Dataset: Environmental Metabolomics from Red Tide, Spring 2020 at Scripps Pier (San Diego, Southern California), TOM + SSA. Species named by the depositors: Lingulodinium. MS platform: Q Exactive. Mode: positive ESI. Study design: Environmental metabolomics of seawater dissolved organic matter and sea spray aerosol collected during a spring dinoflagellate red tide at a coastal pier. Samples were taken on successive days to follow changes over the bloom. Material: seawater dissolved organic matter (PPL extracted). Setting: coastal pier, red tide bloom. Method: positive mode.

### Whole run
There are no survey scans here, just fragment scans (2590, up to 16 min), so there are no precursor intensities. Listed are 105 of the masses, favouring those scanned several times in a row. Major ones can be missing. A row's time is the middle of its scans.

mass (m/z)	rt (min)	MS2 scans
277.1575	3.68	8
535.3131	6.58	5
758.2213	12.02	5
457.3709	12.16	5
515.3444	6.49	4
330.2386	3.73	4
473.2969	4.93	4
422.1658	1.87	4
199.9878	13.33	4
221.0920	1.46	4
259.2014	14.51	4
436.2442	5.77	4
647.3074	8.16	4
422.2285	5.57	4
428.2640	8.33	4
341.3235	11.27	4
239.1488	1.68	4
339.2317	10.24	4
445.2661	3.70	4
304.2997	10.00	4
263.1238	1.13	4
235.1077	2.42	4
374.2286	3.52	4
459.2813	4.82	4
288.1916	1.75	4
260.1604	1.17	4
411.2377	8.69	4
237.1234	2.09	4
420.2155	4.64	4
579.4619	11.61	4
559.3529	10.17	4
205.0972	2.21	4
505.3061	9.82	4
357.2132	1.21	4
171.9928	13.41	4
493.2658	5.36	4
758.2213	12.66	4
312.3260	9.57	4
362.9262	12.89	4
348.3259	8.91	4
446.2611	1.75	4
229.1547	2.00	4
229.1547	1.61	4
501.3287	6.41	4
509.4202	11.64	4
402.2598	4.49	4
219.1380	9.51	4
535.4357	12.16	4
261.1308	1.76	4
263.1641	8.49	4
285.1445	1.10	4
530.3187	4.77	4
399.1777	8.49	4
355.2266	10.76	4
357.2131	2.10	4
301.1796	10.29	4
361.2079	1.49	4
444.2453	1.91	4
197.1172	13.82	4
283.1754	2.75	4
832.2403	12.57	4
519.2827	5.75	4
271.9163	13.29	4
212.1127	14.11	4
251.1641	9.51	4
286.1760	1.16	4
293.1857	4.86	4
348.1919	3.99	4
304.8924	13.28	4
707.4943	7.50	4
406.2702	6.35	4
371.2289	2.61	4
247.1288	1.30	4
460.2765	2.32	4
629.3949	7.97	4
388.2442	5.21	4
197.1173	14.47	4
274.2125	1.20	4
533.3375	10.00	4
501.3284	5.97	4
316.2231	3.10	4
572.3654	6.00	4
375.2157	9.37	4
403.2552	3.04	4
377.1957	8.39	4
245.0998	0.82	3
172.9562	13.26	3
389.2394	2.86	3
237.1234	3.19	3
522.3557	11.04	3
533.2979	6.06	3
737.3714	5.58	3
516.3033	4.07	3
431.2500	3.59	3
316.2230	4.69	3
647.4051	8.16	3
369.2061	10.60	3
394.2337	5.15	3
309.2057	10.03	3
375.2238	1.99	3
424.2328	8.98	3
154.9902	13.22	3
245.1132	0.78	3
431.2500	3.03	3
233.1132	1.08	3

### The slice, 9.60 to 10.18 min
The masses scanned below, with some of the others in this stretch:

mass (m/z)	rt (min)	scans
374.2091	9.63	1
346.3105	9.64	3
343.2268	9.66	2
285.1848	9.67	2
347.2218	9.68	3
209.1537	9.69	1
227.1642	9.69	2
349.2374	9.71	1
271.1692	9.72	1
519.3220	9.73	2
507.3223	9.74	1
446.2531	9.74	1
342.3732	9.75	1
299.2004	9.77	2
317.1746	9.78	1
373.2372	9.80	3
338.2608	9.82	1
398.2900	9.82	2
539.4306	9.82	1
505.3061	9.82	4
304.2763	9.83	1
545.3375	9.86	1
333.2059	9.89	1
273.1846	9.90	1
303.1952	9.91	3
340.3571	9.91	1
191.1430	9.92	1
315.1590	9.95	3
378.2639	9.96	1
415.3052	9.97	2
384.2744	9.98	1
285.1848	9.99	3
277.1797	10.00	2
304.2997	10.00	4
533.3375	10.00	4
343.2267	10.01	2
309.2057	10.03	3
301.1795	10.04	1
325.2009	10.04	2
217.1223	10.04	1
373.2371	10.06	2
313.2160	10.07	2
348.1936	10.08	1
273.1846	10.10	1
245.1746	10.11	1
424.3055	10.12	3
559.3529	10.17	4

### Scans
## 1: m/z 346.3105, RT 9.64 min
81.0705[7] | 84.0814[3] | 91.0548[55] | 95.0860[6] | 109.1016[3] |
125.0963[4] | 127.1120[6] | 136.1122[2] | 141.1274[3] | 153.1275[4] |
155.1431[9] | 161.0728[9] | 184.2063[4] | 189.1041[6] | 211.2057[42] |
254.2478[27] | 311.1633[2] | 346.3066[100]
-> By mass alone: 155.1431 C10H19O+, 153.1275 C10H17O+, 141.1274 C9H17O+, 127.1120 C8H15O+, 125.0963 C8H13O+, 109.1016 C8H13+, 95.0860 C7H11+.

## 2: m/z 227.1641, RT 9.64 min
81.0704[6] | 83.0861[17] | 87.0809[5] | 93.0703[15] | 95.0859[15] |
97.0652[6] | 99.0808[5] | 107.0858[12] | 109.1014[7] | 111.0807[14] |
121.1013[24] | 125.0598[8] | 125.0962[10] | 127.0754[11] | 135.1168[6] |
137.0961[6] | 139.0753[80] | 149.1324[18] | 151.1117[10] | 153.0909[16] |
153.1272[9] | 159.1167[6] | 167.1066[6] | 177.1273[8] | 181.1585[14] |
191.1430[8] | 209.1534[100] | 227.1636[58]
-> Ion formula C13H23O3+; adduct and structure open. Confidence 1.00.
Peaks: m/z 81.0704 C6H9+; m/z 83.0861 C6H11+; m/z 87.0809 C5H11O+; m/z 93.0703 C7H9+; m/z 95.0859 C7H11+; m/z 97.0652 C6H9O+; m/z 99.0808 C6H11O+; m/z 107.0858 C8H11+; m/z 109.1014 C8H13+; m/z 111.0807 C7H11O+; m/z 121.1013 C9H13+; m/z 125.0598 C7H9O2+; m/z 125.0962 C8H13O+; m/z 127.0754 C7H11O2+; m/z 135.1168 C10H15+ loss of C3H8O3; m/z 137.0961 C9H13O+ loss of C4H10O2; m/z 139.0753 C8H11O2+ loss of C5H12O; m/z 149.1324 C11H17+ loss of C2H6O3; m/z 151.1117 C10H15O+ loss of C3H8O2; m/z 153.0909 C9H13O2+ loss of C4H10O; m/z 153.1272 C10H17O+ loss of C3H6O2; m/z 159.1167 C12H15+; m/z 167.1066 C10H15O2+ loss of C3H8O; m/z 177.1273 C12H17O+; m/z 181.1585 C12H21O+ loss of CH2O2; m/z 191.1430 C13H19O+ loss of 2 H2O; m/z 209.1534 C13H21O2+ loss of H2O; m/z 227.1636 precursor

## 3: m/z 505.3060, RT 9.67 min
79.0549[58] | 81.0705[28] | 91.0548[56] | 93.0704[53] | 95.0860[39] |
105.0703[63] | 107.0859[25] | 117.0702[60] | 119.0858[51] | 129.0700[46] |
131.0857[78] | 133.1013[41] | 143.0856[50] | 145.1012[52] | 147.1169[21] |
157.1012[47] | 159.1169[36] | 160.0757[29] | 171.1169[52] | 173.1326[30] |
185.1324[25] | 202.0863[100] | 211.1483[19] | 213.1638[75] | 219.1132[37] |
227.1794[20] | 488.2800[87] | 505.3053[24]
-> Best ion formula, uncertain: C31H41N2O4+. Confidence 0.84.
Peaks: m/z 79.0549 C6H7+; m/z 81.0705 C6H9+; m/z 91.0548 C7H7+; m/z 93.0704 C7H9+; m/z 95.0860 C7H11+; m/z 105.0703 C8H9+; m/z 107.0859 C8H11+; m/z 117.0702 C9H9+; m/z 119.0858 C9H11+; m/z 129.0700 C10H9+; m/z 131.0857 C10H11+; m/z 133.1013 C10H13+; m/z 143.0856 C11H11+; m/z 145.1012 C11H13+; m/z 147.1169 C11H15+; m/z 157.1012 C12H13+; m/z 159.1169 C12H15+; m/z 160.0757 C10H10NO+; m/z 171.1169 C13H15+; m/z 173.1326 C13H17+; m/z 185.1324 C14H17+; m/z 202.0863 C12H12NO2+; m/z 211.1483 C16H19+; m/z 213.1638 C16H21+; m/z 219.1132 C12H15N2O2+; m/z 227.1794 C17H23+; m/z 488.2800 C31H38NO4+ loss of NH3; m/z 505.3053 precursor

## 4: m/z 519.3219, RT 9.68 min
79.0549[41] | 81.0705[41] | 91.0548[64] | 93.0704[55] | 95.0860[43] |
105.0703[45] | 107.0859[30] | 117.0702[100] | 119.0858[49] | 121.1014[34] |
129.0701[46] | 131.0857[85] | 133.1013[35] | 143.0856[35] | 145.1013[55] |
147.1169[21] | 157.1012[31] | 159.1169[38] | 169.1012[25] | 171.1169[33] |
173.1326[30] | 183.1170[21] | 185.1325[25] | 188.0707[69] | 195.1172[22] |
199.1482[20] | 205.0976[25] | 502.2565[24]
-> Ranked ion formulas (unconfirmed): C32H43N2O4+ 0.57. The first would be C32H42N2O4 as [M+H]+. Assuming C32H43N2O4+: fragments: 205.0976 C11H13N2O2+, 199.1482 C15H19+, 195.1172 C15H15+, 188.0707 C11H10NO2+, 185.1325 C14H17+, 183.1170 C14H15+, 173.1326 C13H17+, 171.1169 C13H15+, 169.1012 C13H13+, 159.1169 C12H15+, 157.1012 C12H13+, 147.1169 C11H15+, 145.1013 C11H13+, 143.0856 C11H11+, 133.1013 C10H13+, 131.0857 C10H11+, 129.0701 C10H9+, 121.1014 C9H13+, 119.0858 C9H11+, 117.0702 C9H9+, 107.0859 C8H11+, 105.0703 C8H9+, 95.0860 C7H11+, 93.0704 C7H9+, 91.0548 C7H7+, 81.0705 C6H9+, 79.0549 C6H7+.

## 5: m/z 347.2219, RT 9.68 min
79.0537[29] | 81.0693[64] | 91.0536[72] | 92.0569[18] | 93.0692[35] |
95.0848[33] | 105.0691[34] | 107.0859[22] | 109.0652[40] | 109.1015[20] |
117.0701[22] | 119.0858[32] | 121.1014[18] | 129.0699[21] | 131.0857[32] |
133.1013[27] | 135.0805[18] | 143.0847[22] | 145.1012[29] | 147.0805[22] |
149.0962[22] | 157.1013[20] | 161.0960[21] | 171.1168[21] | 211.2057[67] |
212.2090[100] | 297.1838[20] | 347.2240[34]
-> C21H31O4+; most likely C21H30O4 as [M+H]+. No structure assigned. Confidence 0.84.
Peaks: m/z 79.0537 C6H7+; m/z 81.0693 C6H9+; m/z 91.0536 C7H7+; m/z 93.0692 C7H9+; m/z 95.0848 C7H11+; m/z 105.0691 C8H9+; m/z 107.0859 C8H11+; m/z 109.0652 C7H9O+; m/z 109.1015 C8H13+; m/z 117.0701 C9H9+; m/z 119.0858 C9H11+; m/z 121.1014 C9H13+; m/z 129.0699 C10H9+; m/z 131.0857 C10H11+; m/z 133.1013 C10H13+; m/z 135.0805 C9H11O+; m/z 143.0847 C11H11+; m/z 145.1012 C11H13+; m/z 147.0805 C10H11O+; m/z 149.0962 C10H13O+; m/z 157.1013 C12H13+; m/z 161.0960 C11H13O+; m/z 171.1168 C13H15+; m/z 211.2057 C14H27O+; m/z 347.2240 precursor
Possible structures for C21H30O4 [M+H]+ (probability): Corticosterone, CC12CCC(=O)C=C1CCC1C2C(O)CC2(C)C(C(=O)CO)CCC12 (0.13); CCC=CCC(O)C=CC1C=CC(=O)C1CC=CCCCC(=O)OC (0.05); something else (0.82)

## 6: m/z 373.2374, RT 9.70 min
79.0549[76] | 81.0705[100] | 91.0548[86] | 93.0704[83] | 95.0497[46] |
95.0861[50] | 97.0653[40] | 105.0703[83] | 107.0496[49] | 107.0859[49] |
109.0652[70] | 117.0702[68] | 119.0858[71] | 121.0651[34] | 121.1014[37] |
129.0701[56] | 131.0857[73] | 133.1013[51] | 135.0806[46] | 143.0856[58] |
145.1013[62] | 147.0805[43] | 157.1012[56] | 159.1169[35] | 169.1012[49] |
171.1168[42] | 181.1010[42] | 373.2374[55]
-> [M+H]+ of C23H32O4; a weak lead is Prorenoate, CC12CCC(=O)C=C1C1CC1C1C2CCC2(C)C1CCC2(O)CCC(=O)O or something close to it. Confidence 0.50.
Peaks: m/z 79.0549 C6H7+; m/z 81.0705 C6H9+; m/z 91.0548 C7H7+; m/z 93.0704 C7H9+; m/z 95.0497 C6H7O+; m/z 95.0861 C7H11+; m/z 97.0653 C6H9O+; m/z 105.0703 C8H9+; m/z 107.0496 C7H7O+; m/z 107.0859 C8H11+; m/z 109.0652 C7H9O+; m/z 117.0702 C9H9+; m/z 119.0858 C9H11+; m/z 121.0651 C8H9O+; m/z 121.1014 C9H13+; m/z 129.0701 C10H9+; m/z 131.0857 C10H11+; m/z 133.1013 C10H13+; m/z 135.0806 C9H11O+; m/z 143.0856 C11H11+; m/z 145.1013 C11H13+; m/z 147.0805 C10H11O+; m/z 157.1012 C12H13+; m/z 159.1169 C12H15+; m/z 169.1012 C13H13+; m/z 171.1168 C13H15+; m/z 181.1010 C14H13+; m/z 373.2374 precursor
Possible structures for C23H32O4 [M+H]+ (probability): Prorenoate, CC12CCC(=O)C=C1C1CC1C1C2CCC2(C)C1CCC2(O)CCC(=O)O (0.16); CCC=CCC(O)C=CC=CCC=CC=CC(C=O)CC=CCCOC=O (0.06); something else (0.78)

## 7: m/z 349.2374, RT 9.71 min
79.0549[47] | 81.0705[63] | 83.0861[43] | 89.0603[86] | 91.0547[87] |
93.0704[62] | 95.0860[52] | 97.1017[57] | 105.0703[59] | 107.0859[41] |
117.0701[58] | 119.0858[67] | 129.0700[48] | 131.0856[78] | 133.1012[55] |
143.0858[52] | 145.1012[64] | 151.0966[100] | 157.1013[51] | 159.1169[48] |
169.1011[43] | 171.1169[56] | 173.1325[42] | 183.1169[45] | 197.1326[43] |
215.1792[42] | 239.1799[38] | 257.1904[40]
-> C21H33O4+; most likely C21H32O4 as [M+H]+. No structure assigned. Confidence 0.83.
Peaks: m/z 79.0549 C6H7+; m/z 81.0705 C6H9+; m/z 83.0861 C6H11+; m/z 91.0547 C7H7+; m/z 93.0704 C7H9+; m/z 95.0860 C7H11+; m/z 97.1017 C7H13+; m/z 105.0703 C8H9+; m/z 107.0859 C8H11+; m/z 117.0701 C9H9+; m/z 119.0858 C9H11+; m/z 129.0700 C10H9+; m/z 131.0856 C10H11+; m/z 133.1012 C10H13+; m/z 143.0858 C11H11+; m/z 145.1012 C11H13+; m/z 151.0966 C6H15O4+; m/z 157.1013 C12H13+; m/z 159.1169 C12H15+; m/z 169.1011 C13H13+; m/z 171.1169 C13H15+; m/z 173.1325 C13H17+; m/z 183.1169 C14H15+; m/z 215.1792 C16H23+; m/z 239.1799 C18H23+; m/z 257.1904 C18H25O+ loss of C3H8O3

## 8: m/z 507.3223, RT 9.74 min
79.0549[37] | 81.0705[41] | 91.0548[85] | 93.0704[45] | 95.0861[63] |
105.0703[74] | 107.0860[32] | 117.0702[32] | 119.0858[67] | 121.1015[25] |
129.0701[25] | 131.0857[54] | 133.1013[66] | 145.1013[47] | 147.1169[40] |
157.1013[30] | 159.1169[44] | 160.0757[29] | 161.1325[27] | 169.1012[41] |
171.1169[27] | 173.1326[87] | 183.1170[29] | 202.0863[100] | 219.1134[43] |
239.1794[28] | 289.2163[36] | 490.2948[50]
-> By mass alone: 173.1326 C13H17+, 171.1169 C13H15+, 169.1012 C13H13+, 161.1325 C12H17+, 159.1169 C12H15+, 157.1013 C12H13+, 147.1169 C11H15+, 145.1013 C11H13+, 133.1013 C10H13+, 131.0857 C10H11+, 129.0701 C10H9+, 121.1015 C9H13+, 119.0858 C9H11+, 117.0702 C9H9+, 107.0860 C8H11+, 105.0703 C8H9+, 95.0861 C7H11+, 93.0704 C7H9+.

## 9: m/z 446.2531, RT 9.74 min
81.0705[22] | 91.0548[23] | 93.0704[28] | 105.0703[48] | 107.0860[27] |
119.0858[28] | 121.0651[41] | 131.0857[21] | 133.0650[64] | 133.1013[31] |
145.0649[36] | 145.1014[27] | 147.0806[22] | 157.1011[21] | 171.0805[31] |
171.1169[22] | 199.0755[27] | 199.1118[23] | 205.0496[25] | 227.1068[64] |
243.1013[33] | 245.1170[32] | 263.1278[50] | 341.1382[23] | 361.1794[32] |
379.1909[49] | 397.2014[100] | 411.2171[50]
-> Best ion formula, uncertain: C25H36NO6+. Confidence 0.77.
Peaks: m/z 81.0705 C6H9+; m/z 91.0548 C7H7+; m/z 93.0704 C7H9+; m/z 105.0703 C8H9+; m/z 107.0860 C8H11+; m/z 119.0858 C9H11+; m/z 121.0651 C8H9O+; m/z 131.0857 C10H11+; m/z 133.0650 C9H9O+; m/z 133.1013 C10H13+; m/z 145.0649 C10H9O+; m/z 145.1014 C11H13+; m/z 147.0806 C10H11O+; m/z 157.1011 C12H13+; m/z 171.0805 C12H11O+; m/z 171.1169 C13H15+; m/z 199.0755 C13H11O2+; m/z 199.1118 C14H15O+; m/z 205.0496 C11H9O4+; m/z 227.1068 C15H15O2+; m/z 243.1013 C15H15O3+; m/z 245.1170 C15H17O3+; m/z 263.1278 C15H19O4+; m/z 361.1794 C24H25O3+; m/z 379.1909 C24H27O4+; m/z 397.2014 C24H29O5+; m/z 411.2171 C25H31O5+ loss of H2O + NH3

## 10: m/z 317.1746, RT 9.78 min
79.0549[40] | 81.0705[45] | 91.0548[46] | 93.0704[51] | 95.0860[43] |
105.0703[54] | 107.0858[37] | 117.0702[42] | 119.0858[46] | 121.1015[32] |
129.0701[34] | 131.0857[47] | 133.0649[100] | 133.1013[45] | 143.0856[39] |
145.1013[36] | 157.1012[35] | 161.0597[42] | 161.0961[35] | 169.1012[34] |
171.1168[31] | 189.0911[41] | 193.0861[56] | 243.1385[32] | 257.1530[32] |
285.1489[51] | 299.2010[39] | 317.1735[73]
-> Ion formula C19H25O4+; adduct and structure open. Confidence 1.00.
Peaks: m/z 79.0549 C6H7+; m/z 81.0705 C6H9+; m/z 91.0548 C7H7+; m/z 93.0704 C7H9+; m/z 95.0860 C7H11+; m/z 105.0703 C8H9+; m/z 107.0858 C8H11+; m/z 117.0702 C9H9+; m/z 119.0858 C9H11+; m/z 121.1015 C9H13+; m/z 129.0701 C10H9+; m/z 131.0857 C10H11+; m/z 133.0649 C9H9O+; m/z 133.1013 C10H13+; m/z 143.0856 C11H11+; m/z 145.1013 C11H13+; m/z 157.1012 C12H13+; m/z 161.0597 C10H9O2+; m/z 161.0961 C11H13O+; m/z 169.1012 C13H13+; m/z 171.1168 C13H15+; m/z 189.0911 C12H13O2+; m/z 193.0861 C11H13O3+; m/z 243.1385 C16H19O2+ loss of C3H6O2; m/z 257.1530 C17H21O2+ loss of C2H4O2; m/z 285.1489 C18H21O3+ loss of CH4O; m/z 317.1735 precursor

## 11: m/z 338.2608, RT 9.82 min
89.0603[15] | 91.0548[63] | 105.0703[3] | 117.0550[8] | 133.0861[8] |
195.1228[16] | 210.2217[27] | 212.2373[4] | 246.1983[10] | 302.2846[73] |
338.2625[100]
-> Ion formula C21H37ClN+; adduct and structure open. Confidence 1.00. Likely class: Benzene and substituted derivatives.
Peaks: m/z 91.0548 C7H7+; m/z 105.0703 C8H9+; m/z 210.2217 C14H28N+; m/z 212.2373 C14H30N+; m/z 246.1983 C14H29ClN+ loss of C7H8; m/z 302.2846 C21H36N+ loss of HCl; m/z 338.2625 precursor

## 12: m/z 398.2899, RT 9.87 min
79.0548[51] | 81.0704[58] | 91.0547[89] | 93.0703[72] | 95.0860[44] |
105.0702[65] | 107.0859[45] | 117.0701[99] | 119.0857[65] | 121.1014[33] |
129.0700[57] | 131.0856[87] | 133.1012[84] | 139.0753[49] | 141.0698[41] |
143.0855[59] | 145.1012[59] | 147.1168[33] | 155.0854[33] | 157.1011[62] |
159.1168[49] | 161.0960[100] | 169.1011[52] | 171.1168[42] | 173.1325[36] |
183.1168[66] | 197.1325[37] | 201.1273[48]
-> C22H40NO5+; most likely C22H36O5 as [M+NH4]+. No structure assigned. Confidence 0.79.
Peaks: m/z 79.0548 C6H7+; m/z 81.0704 C6H9+; m/z 91.0547 C7H7+; m/z 93.0703 C7H9+; m/z 95.0860 C7H11+; m/z 105.0702 C8H9+; m/z 107.0859 C8H11+; m/z 117.0701 C9H9+; m/z 119.0857 C9H11+; m/z 121.1014 C9H13+; m/z 129.0700 C10H9+; m/z 131.0856 C10H11+; m/z 133.1012 C10H13+; m/z 139.0753 C8H11O2+; m/z 141.0698 C11H9+; m/z 143.0855 C11H11+; m/z 145.1012 C11H13+; m/z 147.1168 C11H15+; m/z 155.0854 C12H11+; m/z 157.1011 C12H13+; m/z 159.1168 C12H15+; m/z 161.0960 C11H13O+; m/z 169.1011 C13H13+; m/z 171.1168 C13H15+; m/z 173.1325 C13H17+; m/z 183.1168 C14H15+; m/z 197.1325 C15H17+; m/z 201.1273 C14H17O+

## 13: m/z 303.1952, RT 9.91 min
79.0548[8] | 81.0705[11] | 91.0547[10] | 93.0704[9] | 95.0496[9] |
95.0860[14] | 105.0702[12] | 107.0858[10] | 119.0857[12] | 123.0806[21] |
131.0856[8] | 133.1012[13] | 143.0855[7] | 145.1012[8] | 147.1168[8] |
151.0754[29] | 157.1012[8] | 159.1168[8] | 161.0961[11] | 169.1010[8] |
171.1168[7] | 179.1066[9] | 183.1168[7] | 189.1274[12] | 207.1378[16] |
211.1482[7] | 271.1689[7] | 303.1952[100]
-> Mass differences fit CH4O to 271.1689. By mass alone: 171.1168 C13H15+, 169.1010 C13H13+, 159.1168 C12H15+, 157.1012 C12H13+, 151.0754 C9H11O2+, 147.1168 C11H15+, 145.1012 C11H13+, 143.0855 C11H11+, 133.1012 C10H13+, 131.0856 C10H11+, 123.0806 C8H11O+, 119.0857 C9H11+, 107.0858 C8H11+, 105.0702 C8H9+, 95.0860 C7H11+, 95.0496 C6H7O+, 93.0704 C7H9+, 91.0547 C7H7+.

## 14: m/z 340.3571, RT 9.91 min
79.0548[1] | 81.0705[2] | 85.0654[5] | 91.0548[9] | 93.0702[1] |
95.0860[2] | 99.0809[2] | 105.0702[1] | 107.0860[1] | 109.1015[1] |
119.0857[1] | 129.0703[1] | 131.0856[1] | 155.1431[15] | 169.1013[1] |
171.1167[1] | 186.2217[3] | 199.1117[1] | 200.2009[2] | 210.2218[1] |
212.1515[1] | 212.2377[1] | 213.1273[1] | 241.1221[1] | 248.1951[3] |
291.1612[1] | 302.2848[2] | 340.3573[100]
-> By mass alone: 155.1431 C10H19O+, 131.0856 C10H11+, 129.0703 C10H9+, 119.0857 C9H11+, 105.0702 C8H9+, 99.0809 C6H11O+, 95.0860 C7H11+, 93.0702 C7H9+, 91.0548 C7H7+.

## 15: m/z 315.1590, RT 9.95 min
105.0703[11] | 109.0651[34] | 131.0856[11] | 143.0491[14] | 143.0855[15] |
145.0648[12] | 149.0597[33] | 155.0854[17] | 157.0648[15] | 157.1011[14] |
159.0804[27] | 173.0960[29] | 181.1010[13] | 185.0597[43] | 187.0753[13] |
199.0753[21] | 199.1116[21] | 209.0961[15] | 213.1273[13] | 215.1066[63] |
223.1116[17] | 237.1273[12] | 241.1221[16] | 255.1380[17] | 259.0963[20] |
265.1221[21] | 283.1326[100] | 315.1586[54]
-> Ion formula C19H23O4+; adduct and structure open. Confidence 0.99.
Peaks: m/z 105.0703 C8H9+; m/z 109.0651 C7H9O+; m/z 131.0856 C10H11+; m/z 143.0491 C10H7O+; m/z 143.0855 C11H11+; m/z 145.0648 C10H9O+; m/z 149.0597 C9H9O2+; m/z 155.0854 C12H11+; m/z 157.0648 C11H9O+; m/z 157.1011 C12H13+; m/z 159.0804 C11H11O+; m/z 173.0960 C12H13O+; m/z 181.1010 C14H13+; m/z 185.0597 C12H9O2+; m/z 187.0753 C12H11O2+; m/z 199.0753 C13H11O2+; m/z 199.1116 C14H15O+; m/z 209.0961 C15H13O+; m/z 213.1273 C15H17O+; m/z 215.1066 C14H15O2+; m/z 223.1116 C16H15O+ loss of C3H8O3; m/z 237.1273 C17H17O+ loss of C2H6O3; m/z 241.1221 C16H17O2+ loss of C3H6O2; m/z 255.1380 C17H19O2+ loss of C2H4O2; m/z 259.0963 C15H15O4+ loss of C4H8; m/z 265.1221 C18H17O2+; m/z 283.1326 C18H19O3+ loss of CH4O; m/z 315.1586 precursor

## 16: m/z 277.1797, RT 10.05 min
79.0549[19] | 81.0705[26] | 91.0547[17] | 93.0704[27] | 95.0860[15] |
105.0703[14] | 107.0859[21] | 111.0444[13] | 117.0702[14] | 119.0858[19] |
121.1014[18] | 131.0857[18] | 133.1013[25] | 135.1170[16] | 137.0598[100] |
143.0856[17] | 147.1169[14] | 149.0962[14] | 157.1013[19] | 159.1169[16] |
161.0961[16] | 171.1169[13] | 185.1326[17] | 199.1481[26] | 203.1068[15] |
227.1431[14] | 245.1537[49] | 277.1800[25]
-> Ion formula C17H25O3+; adduct and structure open. Confidence 1.00.
Peaks: m/z 79.0549 C6H7+; m/z 81.0705 C6H9+; m/z 91.0547 C7H7+; m/z 93.0704 C7H9+; m/z 95.0860 C7H11+; m/z 105.0703 C8H9+; m/z 107.0859 C8H11+; m/z 111.0444 C6H7O2+; m/z 117.0702 C9H9+; m/z 119.0858 C9H11+; m/z 121.1014 C9H13+; m/z 131.0857 C10H11+; m/z 133.1013 C10H13+; m/z 135.1170 C10H15+; m/z 137.0598 C8H9O2+; m/z 143.0856 C11H11+; m/z 147.1169 C11H15+; m/z 149.0962 C10H13O+; m/z 157.1013 C12H13+; m/z 159.1169 C12H15+; m/z 161.0961 C11H13O+; m/z 171.1169 C13H15+; m/z 185.1326 C14H17+ loss of C3H8O3; m/z 199.1481 C15H19+ loss of C2H6O3; m/z 203.1068 C13H15O2+ loss of C4H10O; m/z 227.1431 C16H19O+; m/z 245.1537 C16H21O2+ loss of CH4O; m/z 277.1800 precursor

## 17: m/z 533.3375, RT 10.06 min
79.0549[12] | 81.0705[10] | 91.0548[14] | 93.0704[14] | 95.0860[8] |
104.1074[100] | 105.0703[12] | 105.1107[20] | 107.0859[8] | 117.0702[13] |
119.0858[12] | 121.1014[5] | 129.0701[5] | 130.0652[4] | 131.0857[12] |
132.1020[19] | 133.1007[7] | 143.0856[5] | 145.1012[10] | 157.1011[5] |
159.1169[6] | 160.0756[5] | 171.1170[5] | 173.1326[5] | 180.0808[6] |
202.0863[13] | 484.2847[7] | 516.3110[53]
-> Best ion formula, uncertain: C33H45N2O4+. Confidence 0.52.
Peaks: m/z 79.0549 C6H7+; m/z 81.0705 C6H9+; m/z 91.0548 C7H7+; m/z 93.0704 C7H9+; m/z 95.0860 C7H11+; m/z 104.1074 C5H14NO+; m/z 105.0703 C8H9+; m/z 107.0859 C8H11+; m/z 117.0702 C9H9+; m/z 119.0858 C9H11+; m/z 121.1014 C9H13+; m/z 129.0701 C10H9+; m/z 130.0652 C9H8N+; m/z 131.0857 C10H11+; m/z 132.1020 C6H14NO2+; m/z 133.1007 C10H13+; m/z 143.0856 C11H11+; m/z 145.1012 C11H13+; m/z 157.1011 C12H13+; m/z 159.1169 C12H15+; m/z 160.0756 C10H10NO+; m/z 171.1170 C13H15+; m/z 173.1326 C13H17+; m/z 180.0808 C13H10N+; m/z 202.0863 C12H12NO2+; m/z 484.2847 C32H38NO3+; m/z 516.3110 C33H42NO4+ loss of NH3

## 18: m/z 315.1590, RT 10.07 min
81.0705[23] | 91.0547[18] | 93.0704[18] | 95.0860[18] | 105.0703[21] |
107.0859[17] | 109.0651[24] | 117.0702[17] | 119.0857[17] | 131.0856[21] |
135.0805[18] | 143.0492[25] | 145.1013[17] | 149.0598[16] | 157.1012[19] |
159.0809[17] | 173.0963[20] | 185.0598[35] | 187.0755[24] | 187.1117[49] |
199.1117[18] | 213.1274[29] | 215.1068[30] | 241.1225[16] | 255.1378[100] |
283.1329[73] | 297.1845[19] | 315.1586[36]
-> Ion formula C19H23O4+; adduct and structure open. Confidence 0.99.
Peaks: m/z 81.0705 C6H9+; m/z 91.0547 C7H7+; m/z 93.0704 C7H9+; m/z 95.0860 C7H11+; m/z 105.0703 C8H9+; m/z 107.0859 C8H11+; m/z 109.0651 C7H9O+; m/z 117.0702 C9H9+; m/z 119.0857 C9H11+; m/z 131.0856 C10H11+; m/z 135.0805 C9H11O+; m/z 143.0492 C10H7O+; m/z 145.1013 C11H13+; m/z 149.0598 C9H9O2+; m/z 157.1012 C12H13+; m/z 159.0809 C11H11O+; m/z 173.0963 C12H13O+; m/z 185.0598 C12H9O2+; m/z 187.0755 C12H11O2+; m/z 187.1117 C13H15O+; m/z 199.1117 C14H15O+; m/z 213.1274 C15H17O+; m/z 215.1068 C14H15O2+; m/z 241.1225 C16H17O2+ loss of C3H6O2; m/z 255.1378 C17H19O2+ loss of C2H4O2; m/z 283.1329 C18H19O3+ loss of CH4O; m/z 315.1586 precursor

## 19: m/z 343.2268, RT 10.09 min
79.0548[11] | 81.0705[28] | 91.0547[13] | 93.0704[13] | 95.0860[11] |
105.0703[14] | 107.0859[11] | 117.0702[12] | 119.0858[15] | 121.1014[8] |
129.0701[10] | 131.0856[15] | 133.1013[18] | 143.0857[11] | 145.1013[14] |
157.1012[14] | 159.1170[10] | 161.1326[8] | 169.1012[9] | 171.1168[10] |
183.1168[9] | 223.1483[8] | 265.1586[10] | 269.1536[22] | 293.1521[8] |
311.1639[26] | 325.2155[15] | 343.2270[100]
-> Ion formula C22H31O3+; adduct and structure open. Confidence 1.00.
Peaks: m/z 79.0548 C6H7+; m/z 81.0705 C6H9+; m/z 91.0547 C7H7+; m/z 93.0704 C7H9+; m/z 95.0860 C7H11+; m/z 105.0703 C8H9+; m/z 107.0859 C8H11+; m/z 117.0702 C9H9+; m/z 119.0858 C9H11+; m/z 121.1014 C9H13+; m/z 129.0701 C10H9+; m/z 131.0856 C10H11+; m/z 133.1013 C10H13+; m/z 143.0857 C11H11+; m/z 145.1013 C11H13+; m/z 157.1012 C12H13+; m/z 159.1170 C12H15+; m/z 161.1326 C12H17+; m/z 169.1012 C13H13+; m/z 171.1168 C13H15+; m/z 183.1168 C14H15+; m/z 223.1483 C17H19+; m/z 265.1586 C19H21O+; m/z 269.1536 C18H21O2+ loss of C4H10O; m/z 325.2155 C22H29O2+ loss of H2O; m/z 343.2270 precursor

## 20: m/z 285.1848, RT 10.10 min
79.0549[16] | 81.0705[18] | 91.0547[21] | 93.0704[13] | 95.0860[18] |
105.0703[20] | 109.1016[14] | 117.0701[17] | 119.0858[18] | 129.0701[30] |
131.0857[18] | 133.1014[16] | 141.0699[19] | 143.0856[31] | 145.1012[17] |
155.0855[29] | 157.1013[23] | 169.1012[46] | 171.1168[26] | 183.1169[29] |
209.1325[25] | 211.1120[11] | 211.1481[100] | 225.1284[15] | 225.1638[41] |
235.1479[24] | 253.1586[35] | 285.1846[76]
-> Ion formula C19H25O2+; adduct and structure open. Confidence 1.00.
Peaks: m/z 79.0549 C6H7+; m/z 81.0705 C6H9+; m/z 91.0547 C7H7+; m/z 93.0704 C7H9+; m/z 95.0860 C7H11+; m/z 105.0703 C8H9+; m/z 109.1016 C8H13+; m/z 117.0701 C9H9+; m/z 119.0858 C9H11+; m/z 129.0701 C10H9+; m/z 131.0857 C10H11+; m/z 133.1014 C10H13+; m/z 141.0699 C11H9+; m/z 143.0856 C11H11+; m/z 145.1012 C11H13+; m/z 155.0855 C12H11+; m/z 157.1013 C12H13+; m/z 169.1012 C13H13+; m/z 171.1168 C13H15+; m/z 183.1169 C14H15+; m/z 209.1325 C16H17+ loss of C3H8O2; m/z 211.1120 C15H15O+ loss of C4H10O; m/z 211.1481 C16H19+ loss of C3H6O2; m/z 225.1284 C16H17O+ loss of C3H8O; m/z 225.1638 C17H21+ loss of C2H4O2; m/z 235.1479 C18H19+; m/z 253.1586 C18H21O+ loss of CH4O; m/z 285.1846 precursor

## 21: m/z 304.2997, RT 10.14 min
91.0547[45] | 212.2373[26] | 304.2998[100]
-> Benzododecinium, CCCCCCCCCCCC[N+](C)(C)Cc1ccccc1 or a close isomer (C21H38N, [M]+). Confidence 0.97. Likely class: Benzene and substituted derivatives.
Peaks: m/z 91.0547 C7H7+; m/z 212.2373 C14H30N+ loss of C7H8; m/z 304.2998 precursor

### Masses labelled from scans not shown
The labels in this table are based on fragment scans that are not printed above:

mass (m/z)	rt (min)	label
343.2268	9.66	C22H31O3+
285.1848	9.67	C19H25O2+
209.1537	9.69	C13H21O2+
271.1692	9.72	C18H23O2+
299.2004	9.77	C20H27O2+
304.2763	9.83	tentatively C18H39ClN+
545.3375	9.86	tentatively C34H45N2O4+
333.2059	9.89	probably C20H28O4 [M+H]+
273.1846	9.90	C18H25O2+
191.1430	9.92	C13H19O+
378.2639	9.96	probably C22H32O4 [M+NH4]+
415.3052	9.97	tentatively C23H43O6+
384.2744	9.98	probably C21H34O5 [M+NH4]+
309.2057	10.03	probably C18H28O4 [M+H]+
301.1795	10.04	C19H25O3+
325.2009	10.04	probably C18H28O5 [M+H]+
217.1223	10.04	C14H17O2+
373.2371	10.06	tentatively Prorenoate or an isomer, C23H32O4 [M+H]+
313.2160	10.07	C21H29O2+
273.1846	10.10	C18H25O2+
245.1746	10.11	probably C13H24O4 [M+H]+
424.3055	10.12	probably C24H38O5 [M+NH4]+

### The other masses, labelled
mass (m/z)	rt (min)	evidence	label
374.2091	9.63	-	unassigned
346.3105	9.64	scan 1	unassigned
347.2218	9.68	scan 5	probably C21H30O4 [M+H]+
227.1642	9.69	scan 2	C13H23O3+
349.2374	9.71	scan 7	probably C21H32O4 [M+H]+
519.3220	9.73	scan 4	unassigned
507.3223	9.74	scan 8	unassigned
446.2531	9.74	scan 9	tentatively C25H36NO6+
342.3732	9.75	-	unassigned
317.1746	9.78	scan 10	C19H25O4+
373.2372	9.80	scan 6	tentatively Prorenoate or an isomer, C23H32O4 [M+H]+
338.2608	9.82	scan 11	C21H37ClN+
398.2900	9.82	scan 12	probably C22H36O5 [M+NH4]+
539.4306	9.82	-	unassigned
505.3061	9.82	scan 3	tentatively C31H41N2O4+
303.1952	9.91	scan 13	unassigned
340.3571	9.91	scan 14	unassigned
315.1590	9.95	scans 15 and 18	C19H23O4+
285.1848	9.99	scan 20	C19H25O2+
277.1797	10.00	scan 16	C17H25O3+
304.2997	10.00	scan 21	Benzododecinium or an isomer, C21H38N [M]+, usually a lab contaminant
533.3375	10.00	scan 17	tentatively C33H45N2O4+
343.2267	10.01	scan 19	C22H31O3+
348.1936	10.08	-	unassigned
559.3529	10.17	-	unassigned